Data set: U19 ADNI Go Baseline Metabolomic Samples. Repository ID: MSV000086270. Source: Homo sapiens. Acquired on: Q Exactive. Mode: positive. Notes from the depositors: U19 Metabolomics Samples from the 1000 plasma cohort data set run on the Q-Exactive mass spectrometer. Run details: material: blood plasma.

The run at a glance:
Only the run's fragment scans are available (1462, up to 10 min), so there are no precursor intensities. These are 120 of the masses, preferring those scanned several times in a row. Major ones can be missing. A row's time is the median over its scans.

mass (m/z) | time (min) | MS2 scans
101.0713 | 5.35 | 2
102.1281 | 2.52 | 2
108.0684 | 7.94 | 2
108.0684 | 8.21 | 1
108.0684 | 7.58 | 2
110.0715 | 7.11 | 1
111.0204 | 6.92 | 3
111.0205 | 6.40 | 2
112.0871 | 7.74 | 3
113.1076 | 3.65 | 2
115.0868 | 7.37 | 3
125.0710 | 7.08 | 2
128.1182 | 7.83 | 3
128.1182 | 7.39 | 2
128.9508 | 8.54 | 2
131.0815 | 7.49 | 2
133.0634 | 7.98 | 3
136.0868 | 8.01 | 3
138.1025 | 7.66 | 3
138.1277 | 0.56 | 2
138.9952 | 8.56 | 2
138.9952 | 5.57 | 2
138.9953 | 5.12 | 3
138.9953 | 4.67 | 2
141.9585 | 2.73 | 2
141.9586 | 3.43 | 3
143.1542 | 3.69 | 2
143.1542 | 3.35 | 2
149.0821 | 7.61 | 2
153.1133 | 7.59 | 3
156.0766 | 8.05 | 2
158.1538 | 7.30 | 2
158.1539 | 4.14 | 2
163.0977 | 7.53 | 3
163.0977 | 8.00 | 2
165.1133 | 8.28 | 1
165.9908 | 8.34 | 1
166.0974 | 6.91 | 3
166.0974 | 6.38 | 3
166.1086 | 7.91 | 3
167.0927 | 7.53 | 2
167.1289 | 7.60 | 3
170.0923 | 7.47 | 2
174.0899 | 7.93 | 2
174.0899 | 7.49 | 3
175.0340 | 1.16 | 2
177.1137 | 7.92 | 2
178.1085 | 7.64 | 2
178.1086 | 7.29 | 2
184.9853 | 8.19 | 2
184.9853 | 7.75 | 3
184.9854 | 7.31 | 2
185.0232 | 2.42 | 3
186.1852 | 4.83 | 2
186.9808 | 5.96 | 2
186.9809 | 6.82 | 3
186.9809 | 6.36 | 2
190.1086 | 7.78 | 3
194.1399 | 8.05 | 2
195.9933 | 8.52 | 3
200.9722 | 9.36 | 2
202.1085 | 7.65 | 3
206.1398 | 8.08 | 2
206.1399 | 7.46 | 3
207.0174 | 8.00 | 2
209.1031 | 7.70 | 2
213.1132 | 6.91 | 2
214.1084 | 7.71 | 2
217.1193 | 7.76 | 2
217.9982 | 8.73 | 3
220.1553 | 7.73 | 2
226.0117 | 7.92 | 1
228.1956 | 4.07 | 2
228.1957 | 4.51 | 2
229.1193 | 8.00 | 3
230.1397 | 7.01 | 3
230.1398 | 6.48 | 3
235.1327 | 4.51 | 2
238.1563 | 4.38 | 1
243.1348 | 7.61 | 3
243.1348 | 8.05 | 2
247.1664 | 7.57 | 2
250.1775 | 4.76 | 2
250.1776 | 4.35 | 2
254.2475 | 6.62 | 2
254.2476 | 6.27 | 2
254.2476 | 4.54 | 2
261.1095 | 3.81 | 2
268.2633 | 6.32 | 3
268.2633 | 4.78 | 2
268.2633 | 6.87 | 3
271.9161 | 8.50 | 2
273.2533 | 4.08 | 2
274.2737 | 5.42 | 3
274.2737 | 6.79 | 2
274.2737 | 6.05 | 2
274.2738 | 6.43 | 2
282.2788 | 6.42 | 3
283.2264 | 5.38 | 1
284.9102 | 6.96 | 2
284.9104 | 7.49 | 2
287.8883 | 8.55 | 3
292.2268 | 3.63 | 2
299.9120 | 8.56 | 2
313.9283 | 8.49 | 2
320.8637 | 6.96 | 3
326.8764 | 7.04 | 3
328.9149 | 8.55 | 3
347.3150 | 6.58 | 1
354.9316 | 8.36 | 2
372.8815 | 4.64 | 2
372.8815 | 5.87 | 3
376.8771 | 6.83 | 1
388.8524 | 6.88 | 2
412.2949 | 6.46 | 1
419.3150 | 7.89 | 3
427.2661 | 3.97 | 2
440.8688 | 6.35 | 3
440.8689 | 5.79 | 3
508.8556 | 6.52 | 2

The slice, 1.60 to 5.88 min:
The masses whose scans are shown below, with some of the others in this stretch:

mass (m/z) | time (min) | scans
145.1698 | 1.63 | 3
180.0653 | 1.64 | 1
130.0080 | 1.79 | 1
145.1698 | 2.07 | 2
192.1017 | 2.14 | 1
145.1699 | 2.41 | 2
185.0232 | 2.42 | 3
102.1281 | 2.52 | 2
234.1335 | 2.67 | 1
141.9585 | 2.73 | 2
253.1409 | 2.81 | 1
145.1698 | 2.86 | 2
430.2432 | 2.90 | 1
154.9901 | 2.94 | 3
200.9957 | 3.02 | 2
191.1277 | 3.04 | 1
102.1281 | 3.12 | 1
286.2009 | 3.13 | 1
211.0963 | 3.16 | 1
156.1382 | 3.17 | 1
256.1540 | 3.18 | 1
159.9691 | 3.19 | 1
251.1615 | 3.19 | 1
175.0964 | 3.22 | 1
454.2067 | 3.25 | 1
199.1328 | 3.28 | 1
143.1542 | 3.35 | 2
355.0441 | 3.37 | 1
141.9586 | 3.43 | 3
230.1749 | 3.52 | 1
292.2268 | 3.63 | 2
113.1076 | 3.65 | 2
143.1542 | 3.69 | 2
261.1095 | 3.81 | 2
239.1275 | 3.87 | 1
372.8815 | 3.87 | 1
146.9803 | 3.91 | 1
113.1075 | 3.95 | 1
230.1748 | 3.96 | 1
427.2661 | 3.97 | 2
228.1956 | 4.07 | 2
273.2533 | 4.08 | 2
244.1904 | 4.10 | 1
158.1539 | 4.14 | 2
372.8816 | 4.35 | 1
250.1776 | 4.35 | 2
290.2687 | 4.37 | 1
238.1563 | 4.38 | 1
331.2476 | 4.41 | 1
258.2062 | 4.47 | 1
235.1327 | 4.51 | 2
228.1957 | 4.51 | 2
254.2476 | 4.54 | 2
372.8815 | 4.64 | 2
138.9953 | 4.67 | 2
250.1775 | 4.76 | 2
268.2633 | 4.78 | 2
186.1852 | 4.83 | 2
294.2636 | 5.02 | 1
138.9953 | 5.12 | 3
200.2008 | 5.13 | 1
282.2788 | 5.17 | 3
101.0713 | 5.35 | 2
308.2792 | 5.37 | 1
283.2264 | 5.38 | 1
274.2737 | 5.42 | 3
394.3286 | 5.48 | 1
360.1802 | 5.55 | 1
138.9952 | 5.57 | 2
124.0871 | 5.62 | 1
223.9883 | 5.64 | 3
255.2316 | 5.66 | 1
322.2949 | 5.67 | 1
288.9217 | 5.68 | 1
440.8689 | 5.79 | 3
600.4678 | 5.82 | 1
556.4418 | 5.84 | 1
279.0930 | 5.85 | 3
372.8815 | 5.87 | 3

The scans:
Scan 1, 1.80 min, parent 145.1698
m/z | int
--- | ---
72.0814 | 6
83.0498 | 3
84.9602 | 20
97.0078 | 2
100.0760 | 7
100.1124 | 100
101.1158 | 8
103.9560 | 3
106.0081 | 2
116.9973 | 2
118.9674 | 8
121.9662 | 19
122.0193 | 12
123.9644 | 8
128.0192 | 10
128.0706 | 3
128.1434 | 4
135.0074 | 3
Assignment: Ion C8H21N2+, likely [M+H]+ of C8H20N2; structure open. Likely class: Organonitrogen compounds.
Peak assignments:
72.0814: C4H10N+ loss of C4H11N
100.1124: C6H14N+ loss of C2H7N
Structure candidates for C8H20N2 [M+H]+, most likely first:
0.27 N,N'-diethylbutane-1,4-diamine, CCNCCCCNCC
0.73 not listed

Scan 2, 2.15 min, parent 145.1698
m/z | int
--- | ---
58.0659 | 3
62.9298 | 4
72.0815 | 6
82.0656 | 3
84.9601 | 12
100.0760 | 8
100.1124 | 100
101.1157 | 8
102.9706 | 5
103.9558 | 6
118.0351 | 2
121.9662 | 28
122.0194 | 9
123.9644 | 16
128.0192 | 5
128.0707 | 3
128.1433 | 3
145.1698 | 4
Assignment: Ion C8H21N2+, likely [M+H]+ of C8H20N2; structure open. Likely class: Organonitrogen compounds.
Peak assignments:
72.0815: C4H10N+ loss of C4H11N
100.1124: C6H14N+ loss of C2H7N
145.1698: C8H21N2+ precursor
Structure candidates for C8H20N2 [M+H]+, most likely first:
0.27 N,N'-diethylbutane-1,4-diamine, CCNCCCCNCC
0.73 not listed

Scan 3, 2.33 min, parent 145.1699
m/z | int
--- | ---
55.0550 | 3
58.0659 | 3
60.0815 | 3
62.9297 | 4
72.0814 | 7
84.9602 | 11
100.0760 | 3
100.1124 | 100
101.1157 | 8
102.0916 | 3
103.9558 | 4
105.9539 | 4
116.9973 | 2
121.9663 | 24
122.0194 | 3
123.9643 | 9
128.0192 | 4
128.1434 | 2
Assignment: Ion C8H21N2+, likely [M+H]+ of C8H20N2; structure open. Likely class: Organonitrogen compounds.
Peak assignments:
72.0814: C4H10N+ loss of C4H11N
100.1124: C6H14N+ loss of C2H7N
Structure candidates for C8H20N2 [M+H]+, most likely first:
0.27 N,N'-diethylbutane-1,4-diamine, CCNCCCCNCC
0.73 not listed

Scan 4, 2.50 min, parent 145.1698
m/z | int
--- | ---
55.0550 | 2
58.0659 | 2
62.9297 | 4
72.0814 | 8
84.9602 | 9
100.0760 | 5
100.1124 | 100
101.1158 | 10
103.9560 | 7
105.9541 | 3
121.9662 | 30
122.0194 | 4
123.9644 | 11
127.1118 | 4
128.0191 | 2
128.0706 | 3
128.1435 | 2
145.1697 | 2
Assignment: Ion C8H21N2+, likely [M+H]+ of C8H20N2; structure open. Likely class: Organonitrogen compounds.
Peak assignments:
72.0814: C4H10N+ loss of C4H11N
100.1124: C6H14N+ loss of C2H7N
145.1697: C8H21N2+ precursor
Structure candidates for C8H20N2 [M+H]+, most likely first:
0.28 N,N'-diethylbutane-1,4-diamine, CCNCCCCNCC
0.72 not listed

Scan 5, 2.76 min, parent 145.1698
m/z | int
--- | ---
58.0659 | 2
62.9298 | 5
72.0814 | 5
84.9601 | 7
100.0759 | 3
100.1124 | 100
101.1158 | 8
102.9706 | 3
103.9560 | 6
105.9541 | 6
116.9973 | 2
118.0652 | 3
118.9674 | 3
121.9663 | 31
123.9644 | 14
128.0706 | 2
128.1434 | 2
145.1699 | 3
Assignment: Ion C8H21N2+, likely [M+H]+ of C8H20N2; structure open. Likely class: Organonitrogen compounds.
Peak assignments:
72.0814: C4H10N+ loss of C4H11N
100.1124: C6H14N+ loss of C2H7N
145.1699: C8H21N2+ precursor
Structure candidates for C8H20N2 [M+H]+, most likely first:
0.27 N,N'-diethylbutane-1,4-diamine, CCNCCCCNCC
0.73 not listed

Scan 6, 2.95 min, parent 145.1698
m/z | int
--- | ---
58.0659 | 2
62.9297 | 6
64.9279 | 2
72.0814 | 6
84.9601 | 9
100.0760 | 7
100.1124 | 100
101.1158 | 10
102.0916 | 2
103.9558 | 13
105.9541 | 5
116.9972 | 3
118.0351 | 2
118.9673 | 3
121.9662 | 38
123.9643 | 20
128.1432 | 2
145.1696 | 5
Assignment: Ion C8H21N2+, likely [M+H]+ of C8H20N2; structure open. Likely class: Organonitrogen compounds.
Peak assignments:
72.0814: C4H10N+ loss of C4H11N
100.1124: C6H14N+ loss of C2H7N
145.1696: C8H21N2+ precursor
Structure candidates for C8H20N2 [M+H]+, most likely first:
0.28 N,N'-diethylbutane-1,4-diamine, CCNCCCCNCC
0.72 not listed

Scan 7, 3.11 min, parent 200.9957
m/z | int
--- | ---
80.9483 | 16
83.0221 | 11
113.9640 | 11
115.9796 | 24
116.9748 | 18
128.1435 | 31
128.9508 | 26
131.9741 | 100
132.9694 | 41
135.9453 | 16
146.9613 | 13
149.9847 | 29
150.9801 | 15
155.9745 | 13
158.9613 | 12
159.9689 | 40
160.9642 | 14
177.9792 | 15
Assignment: Likely inorganic or metal-containing ion.

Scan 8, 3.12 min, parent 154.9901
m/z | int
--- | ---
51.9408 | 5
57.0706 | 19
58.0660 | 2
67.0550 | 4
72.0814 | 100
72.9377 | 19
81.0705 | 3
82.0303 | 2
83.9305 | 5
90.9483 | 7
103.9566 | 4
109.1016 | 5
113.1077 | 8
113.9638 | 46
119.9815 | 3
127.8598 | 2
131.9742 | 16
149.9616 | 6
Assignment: Likely iron adduct ion: FeC4H7N2O+.

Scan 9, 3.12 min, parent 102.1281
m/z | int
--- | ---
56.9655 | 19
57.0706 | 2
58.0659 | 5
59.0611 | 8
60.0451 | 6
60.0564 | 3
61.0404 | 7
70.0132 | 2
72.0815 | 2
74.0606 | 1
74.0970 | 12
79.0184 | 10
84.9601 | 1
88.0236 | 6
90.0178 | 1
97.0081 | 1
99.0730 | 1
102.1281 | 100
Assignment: Ion formula probably C6H16N+.

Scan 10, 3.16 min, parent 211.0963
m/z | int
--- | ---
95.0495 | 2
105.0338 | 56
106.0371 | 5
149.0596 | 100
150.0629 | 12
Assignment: [M+H]+ of C11H14O4, probably 2-(2-Hydroxyethoxy)ethyl benzoate, O=C(OCCOCCO)c1ccccc1. Likely class: Benzene and substituted derivatives.
Peak assignments:
105.0338: C7H5O+ benzoyl
149.0596: C9H9O2+ (piece *CCOC(=O)c1ccccc1)
Structure candidates for C11H14O4 [M+H]+, most likely first:
0.76 2-(2-Hydroxyethoxy)ethyl benzoate, O=C(OCCOCCO)c1ccccc1
0.24 not listed

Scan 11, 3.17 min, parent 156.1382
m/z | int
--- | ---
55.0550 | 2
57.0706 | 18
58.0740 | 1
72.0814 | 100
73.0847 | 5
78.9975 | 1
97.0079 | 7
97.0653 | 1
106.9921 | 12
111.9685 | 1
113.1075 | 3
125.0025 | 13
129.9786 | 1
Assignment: Ion C9H18NO+, likely [M+H]+ of C9H17NO; structure open.
Peak assignments:
57.0706: C4H9+ loss of C5H9NO
72.0814: C4H10N+ loss of C5H8O

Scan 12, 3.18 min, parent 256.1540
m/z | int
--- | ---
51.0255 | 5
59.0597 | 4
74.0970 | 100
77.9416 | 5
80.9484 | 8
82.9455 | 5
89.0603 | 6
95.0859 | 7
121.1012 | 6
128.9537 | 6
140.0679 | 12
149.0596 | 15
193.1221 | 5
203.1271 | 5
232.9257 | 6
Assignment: Ion formula probably C13H22NO4+.
Peak assignments:
74.0970: C4H12N+
89.0603: C4H9O2+
95.0859: C7H11+
121.1012: C9H13+
193.1221: C12H17O2+ loss of CH5NO2
203.1271: C10H19O4+ loss of C3H3N

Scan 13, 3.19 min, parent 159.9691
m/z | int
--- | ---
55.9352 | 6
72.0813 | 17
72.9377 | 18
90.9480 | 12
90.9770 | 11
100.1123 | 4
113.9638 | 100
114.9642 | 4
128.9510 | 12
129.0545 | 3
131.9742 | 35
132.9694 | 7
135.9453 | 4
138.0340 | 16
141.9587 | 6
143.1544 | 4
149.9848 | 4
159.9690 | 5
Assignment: Likely inorganic or metal-containing ion.

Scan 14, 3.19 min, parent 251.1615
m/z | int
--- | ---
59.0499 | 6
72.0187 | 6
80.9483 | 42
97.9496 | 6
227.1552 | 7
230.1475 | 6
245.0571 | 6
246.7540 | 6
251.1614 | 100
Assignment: Ion formula probably C13H24NaO3+. This ion alone may not settle the call.

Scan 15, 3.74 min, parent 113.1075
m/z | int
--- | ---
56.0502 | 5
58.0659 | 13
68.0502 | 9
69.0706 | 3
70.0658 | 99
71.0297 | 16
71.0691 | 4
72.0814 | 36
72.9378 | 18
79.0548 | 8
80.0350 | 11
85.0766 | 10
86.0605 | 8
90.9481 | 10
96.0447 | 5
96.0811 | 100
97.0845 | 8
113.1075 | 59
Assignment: Ion formula C6H13N2+; adduct and structure open.
Peak assignments:
56.0502: C3H6N+ loss of C3H7N
58.0659: C3H8N+ loss of C3H5N
68.0502: C4H6N+ loss of C2H7N
70.0658: C4H8N+ loss of C2H5N
72.0814: C4H10N+ loss of C2H3N
85.0766: C4H9N2+ loss of C2H4
96.0811: C6H10N+ loss of NH3
113.1075: C6H13N2+ precursor

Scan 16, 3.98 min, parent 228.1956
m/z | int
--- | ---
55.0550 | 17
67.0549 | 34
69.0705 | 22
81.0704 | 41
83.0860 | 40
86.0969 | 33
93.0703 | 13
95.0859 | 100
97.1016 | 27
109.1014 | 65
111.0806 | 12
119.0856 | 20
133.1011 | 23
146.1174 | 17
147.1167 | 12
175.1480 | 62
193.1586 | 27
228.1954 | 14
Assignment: Ion formula C13H26NO2+; adduct and structure open. Likely class: Fatty Acyls.
Peak assignments:
55.0550: C4H7+
67.0549: C5H7+
69.0705: C5H9+
81.0704: C6H9+
83.0860: C6H11+
86.0969: C5H12N+
93.0703: C7H9+
95.0859: C7H11+
97.1016: C7H13+
109.1014: C8H13+
111.0806: C7H11O+
119.0856: C9H11+
133.1011: C10H13+
146.1174: C7H16NO2+ loss of C6H10
147.1167: C11H15+
175.1480: C13H19+ loss of 2 H2O + NH3
193.1586: C13H21O+ loss of H2O + NH3
228.1954: C13H26NO2+ precursor

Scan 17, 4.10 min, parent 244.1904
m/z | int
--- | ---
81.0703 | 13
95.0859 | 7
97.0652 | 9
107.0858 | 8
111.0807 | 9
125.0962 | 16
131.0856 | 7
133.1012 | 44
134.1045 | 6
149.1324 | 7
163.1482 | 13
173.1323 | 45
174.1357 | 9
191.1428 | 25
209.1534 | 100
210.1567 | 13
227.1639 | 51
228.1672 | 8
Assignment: Ion C13H26NO3+, likely [M+NH4]+ of C13H22O3; structure open.
Peak assignments:
81.0703: C6H9+
95.0859: C7H11+
97.0652: C6H9O+
107.0858: C8H11+
111.0807: C7H11O+
125.0962: C8H13O+
131.0856: C10H11+
133.1012: C10H13+
149.1324: C11H17+
163.1482: C12H19+
173.1323: C13H17+
191.1428: C13H19O+ loss of 2 H2O + NH3
209.1534: C13H21O2+ loss of H2O + NH3
227.1639: C13H23O3+ loss of NH3
Structure candidates for C13H22O3 [M+NH4]+, most likely first:
0.28 tridecane-2,7,12-trione, CC(=O)CCCCC(=O)CCCCC(C)=O
0.72 not listed

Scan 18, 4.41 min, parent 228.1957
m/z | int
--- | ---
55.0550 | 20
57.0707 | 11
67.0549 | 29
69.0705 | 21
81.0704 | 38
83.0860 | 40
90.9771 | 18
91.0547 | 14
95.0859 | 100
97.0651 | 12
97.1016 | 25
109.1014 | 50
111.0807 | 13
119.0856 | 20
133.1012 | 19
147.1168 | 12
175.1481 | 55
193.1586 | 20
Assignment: Ion formula C13H26NO2+; adduct and structure open. Likely class: Fatty Acyls.
Peak assignments:
55.0550: C4H7+
57.0707: C4H9+
67.0549: C5H7+
69.0705: C5H9+
81.0704: C6H9+
83.0860: C6H11+
91.0547: C7H7+
95.0859: C7H11+
97.0651: C6H9O+
97.1016: C7H13+
109.1014: C8H13+
111.0807: C7H11O+
119.0856: C9H11+
133.1012: C10H13+
147.1168: C11H15+
175.1481: C13H19+ loss of 2 H2O + NH3
193.1586: C13H21O+ loss of H2O + NH3

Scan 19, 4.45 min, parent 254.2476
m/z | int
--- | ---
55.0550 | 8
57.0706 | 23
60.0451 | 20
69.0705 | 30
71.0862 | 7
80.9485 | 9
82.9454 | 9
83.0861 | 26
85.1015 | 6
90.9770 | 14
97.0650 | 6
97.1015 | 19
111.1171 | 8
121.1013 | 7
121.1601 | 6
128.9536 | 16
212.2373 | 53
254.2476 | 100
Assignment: Ion formula C16H32NO+; adduct and structure open.
Peak assignments:
55.0550: C4H7+
57.0706: C4H9+
60.0451: C2H6NO+
69.0705: C5H9+
71.0862: C5H11+
83.0861: C6H11+
85.1015: C6H13+
97.0650: C6H9O+
97.1015: C7H13+
111.1171: C8H15+
121.1013: C9H13+
212.2373: C14H30N+ loss of C2H2O
254.2476: C16H32NO+ precursor
Structure candidates, most likely first:
0.12 N-[(Z)-tetradec-9-enyl]acetamide, CCCCC=CCCCCCCCCNC(C)=O as [M+H]+
0.07 N-(3-hydroxytetradecan-2-yl)acetamide, CCCCCCCCCCCC(O)C(C)NC(C)=O as [M+H-H2O]+
0.81 not listed

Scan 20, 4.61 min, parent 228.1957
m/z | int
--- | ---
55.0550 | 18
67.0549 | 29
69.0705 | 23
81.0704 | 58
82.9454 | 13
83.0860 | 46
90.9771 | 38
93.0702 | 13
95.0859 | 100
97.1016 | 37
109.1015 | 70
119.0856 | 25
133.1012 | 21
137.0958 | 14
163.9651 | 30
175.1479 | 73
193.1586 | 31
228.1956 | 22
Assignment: Ion formula C13H26NO2+; adduct and structure open. Likely class: Fatty Acyls.
Peak assignments:
55.0550: C4H7+
67.0549: C5H7+
69.0705: C5H9+
81.0704: C6H9+
83.0860: C6H11+
93.0702: C7H9+
95.0859: C7H11+
97.1016: C7H13+
109.1015: C8H13+
119.0856: C9H11+
133.1012: C10H13+
175.1479: C13H19+ loss of 2 H2O + NH3
193.1586: C13H21O+ loss of H2O + NH3
228.1956: C13H26NO2+ precursor

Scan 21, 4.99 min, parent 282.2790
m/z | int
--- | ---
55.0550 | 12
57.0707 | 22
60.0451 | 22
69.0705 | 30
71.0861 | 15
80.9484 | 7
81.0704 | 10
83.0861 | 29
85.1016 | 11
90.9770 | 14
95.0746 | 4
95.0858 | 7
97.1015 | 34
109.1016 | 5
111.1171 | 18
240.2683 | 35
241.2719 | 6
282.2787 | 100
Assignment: Ion formula C18H36NO+; adduct and structure open.
Peak assignments:
55.0550: C4H7+
57.0707: C4H9+
60.0451: C2H6NO+
69.0705: C5H9+
71.0861: C5H11+
81.0704: C6H9+
83.0861: C6H11+
85.1016: C6H13+
95.0858: C7H11+
97.1015: C7H13+
109.1016: C8H13+
111.1171: C8H15+
240.2683: C16H34N+ loss of C2H2O
282.2787: C18H36NO+ precursor
Structure candidates, most likely first:
0.44 N-[(E)-hexadec-2-enyl]acetamide, CCCCCCCCCCCCCC=CCNC(C)=O as [M+H]+
0.08 N-[(2S,3R)-3-hydroxyhexadecan-2-yl]acetamide, CCCCCCCCCCCCCC(O)C(C)NC(C)=O as [M+H-H2O]+
0.48 not listed

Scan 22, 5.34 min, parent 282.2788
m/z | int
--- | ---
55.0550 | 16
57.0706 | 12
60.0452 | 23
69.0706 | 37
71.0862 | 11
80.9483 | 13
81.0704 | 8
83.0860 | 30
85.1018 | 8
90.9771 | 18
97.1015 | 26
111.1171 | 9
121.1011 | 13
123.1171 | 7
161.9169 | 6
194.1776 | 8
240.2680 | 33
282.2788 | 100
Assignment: Ion formula C18H36NO+; adduct and structure open.
Peak assignments:
55.0550: C4H7+
57.0706: C4H9+
60.0452: C2H6NO+
69.0706: C5H9+
71.0862: C5H11+
81.0704: C6H9+
83.0860: C6H11+
85.1018: C6H13+
97.1015: C7H13+
111.1171: C8H15+
121.1011: C9H13+
123.1171: C9H15+
240.2680: C16H34N+ loss of C2H2O
282.2788: C18H36NO+ precursor
Structure candidates, most likely first:
0.44 N-[(E)-hexadec-2-enyl]acetamide, CCCCCCCCCCCCCC=CCNC(C)=O as [M+H]+
0.08 N-[(2S,3R)-3-hydroxyhexadecan-2-yl]acetamide, CCCCCCCCCCCCCC(O)C(C)NC(C)=O as [M+H-H2O]+
0.48 not listed

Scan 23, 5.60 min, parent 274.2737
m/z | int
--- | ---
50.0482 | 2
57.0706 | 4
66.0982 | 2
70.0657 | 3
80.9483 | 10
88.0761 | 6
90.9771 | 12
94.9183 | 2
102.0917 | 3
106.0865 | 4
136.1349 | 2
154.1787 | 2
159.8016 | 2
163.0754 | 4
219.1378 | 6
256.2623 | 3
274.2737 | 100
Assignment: Ion formula C16H36NO2+; adduct and structure open.

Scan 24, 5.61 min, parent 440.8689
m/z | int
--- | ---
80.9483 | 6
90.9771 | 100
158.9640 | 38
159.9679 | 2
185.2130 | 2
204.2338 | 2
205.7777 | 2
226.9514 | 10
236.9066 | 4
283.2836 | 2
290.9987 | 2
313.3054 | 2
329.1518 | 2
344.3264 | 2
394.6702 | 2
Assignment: Likely inorganic or metal-containing ion.

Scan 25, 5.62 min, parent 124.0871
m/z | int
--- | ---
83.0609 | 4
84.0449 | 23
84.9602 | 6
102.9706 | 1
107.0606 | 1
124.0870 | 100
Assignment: Ion formula probably C6H10N3+.

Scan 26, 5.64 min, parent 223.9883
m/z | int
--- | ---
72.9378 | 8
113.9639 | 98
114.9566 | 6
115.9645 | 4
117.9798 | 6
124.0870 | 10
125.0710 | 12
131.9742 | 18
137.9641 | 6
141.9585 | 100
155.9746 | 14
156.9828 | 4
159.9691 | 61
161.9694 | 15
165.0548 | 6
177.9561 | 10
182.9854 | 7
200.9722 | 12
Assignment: Likely inorganic or metal-containing ion.

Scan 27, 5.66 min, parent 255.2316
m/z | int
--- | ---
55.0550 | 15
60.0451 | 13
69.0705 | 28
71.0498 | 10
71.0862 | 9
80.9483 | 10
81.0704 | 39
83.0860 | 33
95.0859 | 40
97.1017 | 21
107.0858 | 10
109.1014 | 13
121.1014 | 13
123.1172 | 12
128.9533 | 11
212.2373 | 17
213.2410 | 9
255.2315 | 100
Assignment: Ion C16H31O2+, likely [M+H]+ of C16H30O2; structure open.
Peak assignments:
55.0550: C4H7+
69.0705: C5H9+
71.0498: C4H7O+
71.0862: C5H11+
81.0704: C6H9+
83.0860: C6H11+
95.0859: C7H11+
97.1017: C7H13+
107.0858: C8H11+
109.1014: C8H13+
121.1014: C9H13+
123.1172: C9H15+
255.2315: C16H31O2+ precursor

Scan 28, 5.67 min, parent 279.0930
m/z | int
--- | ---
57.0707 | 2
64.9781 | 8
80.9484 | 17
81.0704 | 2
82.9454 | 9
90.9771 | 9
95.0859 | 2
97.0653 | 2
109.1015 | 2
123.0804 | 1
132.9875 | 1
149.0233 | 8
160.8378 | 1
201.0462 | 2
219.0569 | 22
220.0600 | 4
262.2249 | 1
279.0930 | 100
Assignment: Ion formula C18H16OP+; adduct and structure open.

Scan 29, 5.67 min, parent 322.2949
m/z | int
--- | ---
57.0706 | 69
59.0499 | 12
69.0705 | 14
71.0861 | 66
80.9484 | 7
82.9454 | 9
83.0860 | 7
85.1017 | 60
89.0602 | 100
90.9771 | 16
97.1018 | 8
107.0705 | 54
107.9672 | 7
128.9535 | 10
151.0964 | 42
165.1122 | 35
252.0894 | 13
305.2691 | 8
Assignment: Ion C17H40NO4+, likely [M+NH4]+ of C17H36O4; structure open. Likely class: Organooxygen compounds.
Peak assignments:
57.0706: C4H9+
59.0499: C3H7O+
69.0705: C5H9+
71.0861: C5H11+
83.0860: C6H11+
85.1017: C6H13+
97.1018: C7H13+
107.0705: C4H11O3+
151.0964: C6H15O4+
165.1122: C7H17O4+
305.2691: C17H37O4+ loss of NH3

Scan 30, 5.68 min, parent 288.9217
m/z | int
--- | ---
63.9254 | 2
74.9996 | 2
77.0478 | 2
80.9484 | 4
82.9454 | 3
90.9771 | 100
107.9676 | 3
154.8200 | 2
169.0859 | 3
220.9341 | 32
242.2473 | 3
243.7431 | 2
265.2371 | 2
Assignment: Likely inorganic or metal-containing ion.

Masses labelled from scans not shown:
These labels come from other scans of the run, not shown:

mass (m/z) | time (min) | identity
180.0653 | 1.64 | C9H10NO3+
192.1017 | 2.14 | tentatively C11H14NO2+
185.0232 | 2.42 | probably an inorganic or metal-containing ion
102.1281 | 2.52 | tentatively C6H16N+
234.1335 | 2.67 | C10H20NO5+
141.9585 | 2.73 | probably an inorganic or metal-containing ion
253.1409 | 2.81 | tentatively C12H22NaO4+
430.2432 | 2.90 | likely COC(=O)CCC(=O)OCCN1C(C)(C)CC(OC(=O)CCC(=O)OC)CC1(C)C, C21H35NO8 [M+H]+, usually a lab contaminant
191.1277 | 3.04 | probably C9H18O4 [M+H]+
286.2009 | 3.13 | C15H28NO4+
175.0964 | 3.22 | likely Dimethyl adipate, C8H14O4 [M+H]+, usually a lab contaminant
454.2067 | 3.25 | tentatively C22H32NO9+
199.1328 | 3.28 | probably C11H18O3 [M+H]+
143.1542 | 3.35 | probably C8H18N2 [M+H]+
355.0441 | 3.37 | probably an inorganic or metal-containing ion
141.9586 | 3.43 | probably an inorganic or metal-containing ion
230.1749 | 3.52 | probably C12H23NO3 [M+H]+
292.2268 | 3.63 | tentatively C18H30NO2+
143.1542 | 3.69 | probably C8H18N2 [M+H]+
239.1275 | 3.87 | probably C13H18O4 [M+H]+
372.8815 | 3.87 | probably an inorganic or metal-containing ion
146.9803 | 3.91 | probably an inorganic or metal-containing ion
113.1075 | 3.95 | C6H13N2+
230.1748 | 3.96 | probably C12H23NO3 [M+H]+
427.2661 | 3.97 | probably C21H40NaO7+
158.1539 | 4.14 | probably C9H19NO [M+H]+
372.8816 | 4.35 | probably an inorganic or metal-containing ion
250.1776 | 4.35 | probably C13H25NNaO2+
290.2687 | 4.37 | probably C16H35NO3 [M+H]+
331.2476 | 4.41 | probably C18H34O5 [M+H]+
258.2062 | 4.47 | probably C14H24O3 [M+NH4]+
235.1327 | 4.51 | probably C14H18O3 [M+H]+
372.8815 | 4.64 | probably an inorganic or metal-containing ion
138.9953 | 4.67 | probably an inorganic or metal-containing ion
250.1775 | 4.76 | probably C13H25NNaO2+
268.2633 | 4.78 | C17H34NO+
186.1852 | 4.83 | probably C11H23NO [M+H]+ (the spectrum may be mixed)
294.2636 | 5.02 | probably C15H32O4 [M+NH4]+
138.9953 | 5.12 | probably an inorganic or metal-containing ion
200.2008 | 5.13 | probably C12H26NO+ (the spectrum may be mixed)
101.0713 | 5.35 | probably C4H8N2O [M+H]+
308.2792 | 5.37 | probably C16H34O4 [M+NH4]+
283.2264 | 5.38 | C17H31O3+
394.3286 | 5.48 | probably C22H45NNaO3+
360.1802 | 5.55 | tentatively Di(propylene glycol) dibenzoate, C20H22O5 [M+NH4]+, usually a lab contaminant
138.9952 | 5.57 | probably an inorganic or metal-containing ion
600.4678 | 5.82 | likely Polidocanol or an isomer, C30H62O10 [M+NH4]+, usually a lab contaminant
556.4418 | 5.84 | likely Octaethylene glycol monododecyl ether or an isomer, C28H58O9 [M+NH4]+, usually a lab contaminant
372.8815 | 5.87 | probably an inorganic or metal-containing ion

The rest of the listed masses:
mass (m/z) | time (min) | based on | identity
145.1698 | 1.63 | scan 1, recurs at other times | probably C8H20N2 [M+H]+ (perhaps background, or a peak's tail)
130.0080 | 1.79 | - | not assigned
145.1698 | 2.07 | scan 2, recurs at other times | probably C8H20N2 [M+H]+ (perhaps background, or a peak's tail)
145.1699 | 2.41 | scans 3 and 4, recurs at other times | probably C8H20N2 [M+H]+ (perhaps background, or a peak's tail)
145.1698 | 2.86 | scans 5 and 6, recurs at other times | probably C8H20N2 [M+H]+ (perhaps background, or a peak's tail)
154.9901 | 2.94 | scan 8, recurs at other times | probably an iron adduct ion (perhaps background, or a peak's tail)
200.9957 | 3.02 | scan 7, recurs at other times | probably an inorganic or metal-containing ion (perhaps background, or a peak's tail)
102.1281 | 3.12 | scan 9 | tentatively C6H16N+
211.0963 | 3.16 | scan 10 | likely 2-(2-Hydroxyethoxy)ethyl benzoate, C11H14O4 [M+H]+, usually a lab contaminant
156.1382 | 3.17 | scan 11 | probably C9H17NO [M+H]+
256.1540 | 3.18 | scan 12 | tentatively C13H22NO4+
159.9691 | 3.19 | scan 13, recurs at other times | probably an inorganic or metal-containing ion (perhaps background, or a peak's tail)
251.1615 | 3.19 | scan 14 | tentatively C13H24NaO3+
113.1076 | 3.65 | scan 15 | C6H13N2+
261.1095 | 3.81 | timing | probably [M+Na]+ of the molecule that gives 239.1275 (C13H18O4)
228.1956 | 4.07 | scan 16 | C13H26NO2+
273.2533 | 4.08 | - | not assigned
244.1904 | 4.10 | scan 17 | probably C13H22O3 [M+NH4]+
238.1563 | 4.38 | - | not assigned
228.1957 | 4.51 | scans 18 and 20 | C13H26NO2+
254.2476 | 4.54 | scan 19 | C16H32NO+
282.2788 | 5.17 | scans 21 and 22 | C18H36NO+
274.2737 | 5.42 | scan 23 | probably C16H36NO2+
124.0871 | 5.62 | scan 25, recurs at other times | tentatively C6H10N3+ (perhaps background, or a peak's tail)
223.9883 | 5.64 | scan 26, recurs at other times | probably an inorganic or metal-containing ion (perhaps background, or a peak's tail)
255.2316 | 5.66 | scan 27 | probably C16H30O2 [M+H]+
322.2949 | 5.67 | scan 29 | probably C17H36O4 [M+NH4]+
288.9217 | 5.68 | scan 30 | probably an inorganic or metal-containing ion
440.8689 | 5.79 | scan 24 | probably an inorganic or metal-containing ion
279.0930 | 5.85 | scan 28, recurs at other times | probably C18H16OP+ (perhaps background, or a peak's tail)

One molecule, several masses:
- At 3.87 min, 2 masses probably come from one molecule, C13H18O4: 239.1275 [M+H]+ and 261.1095 [M+Na]+.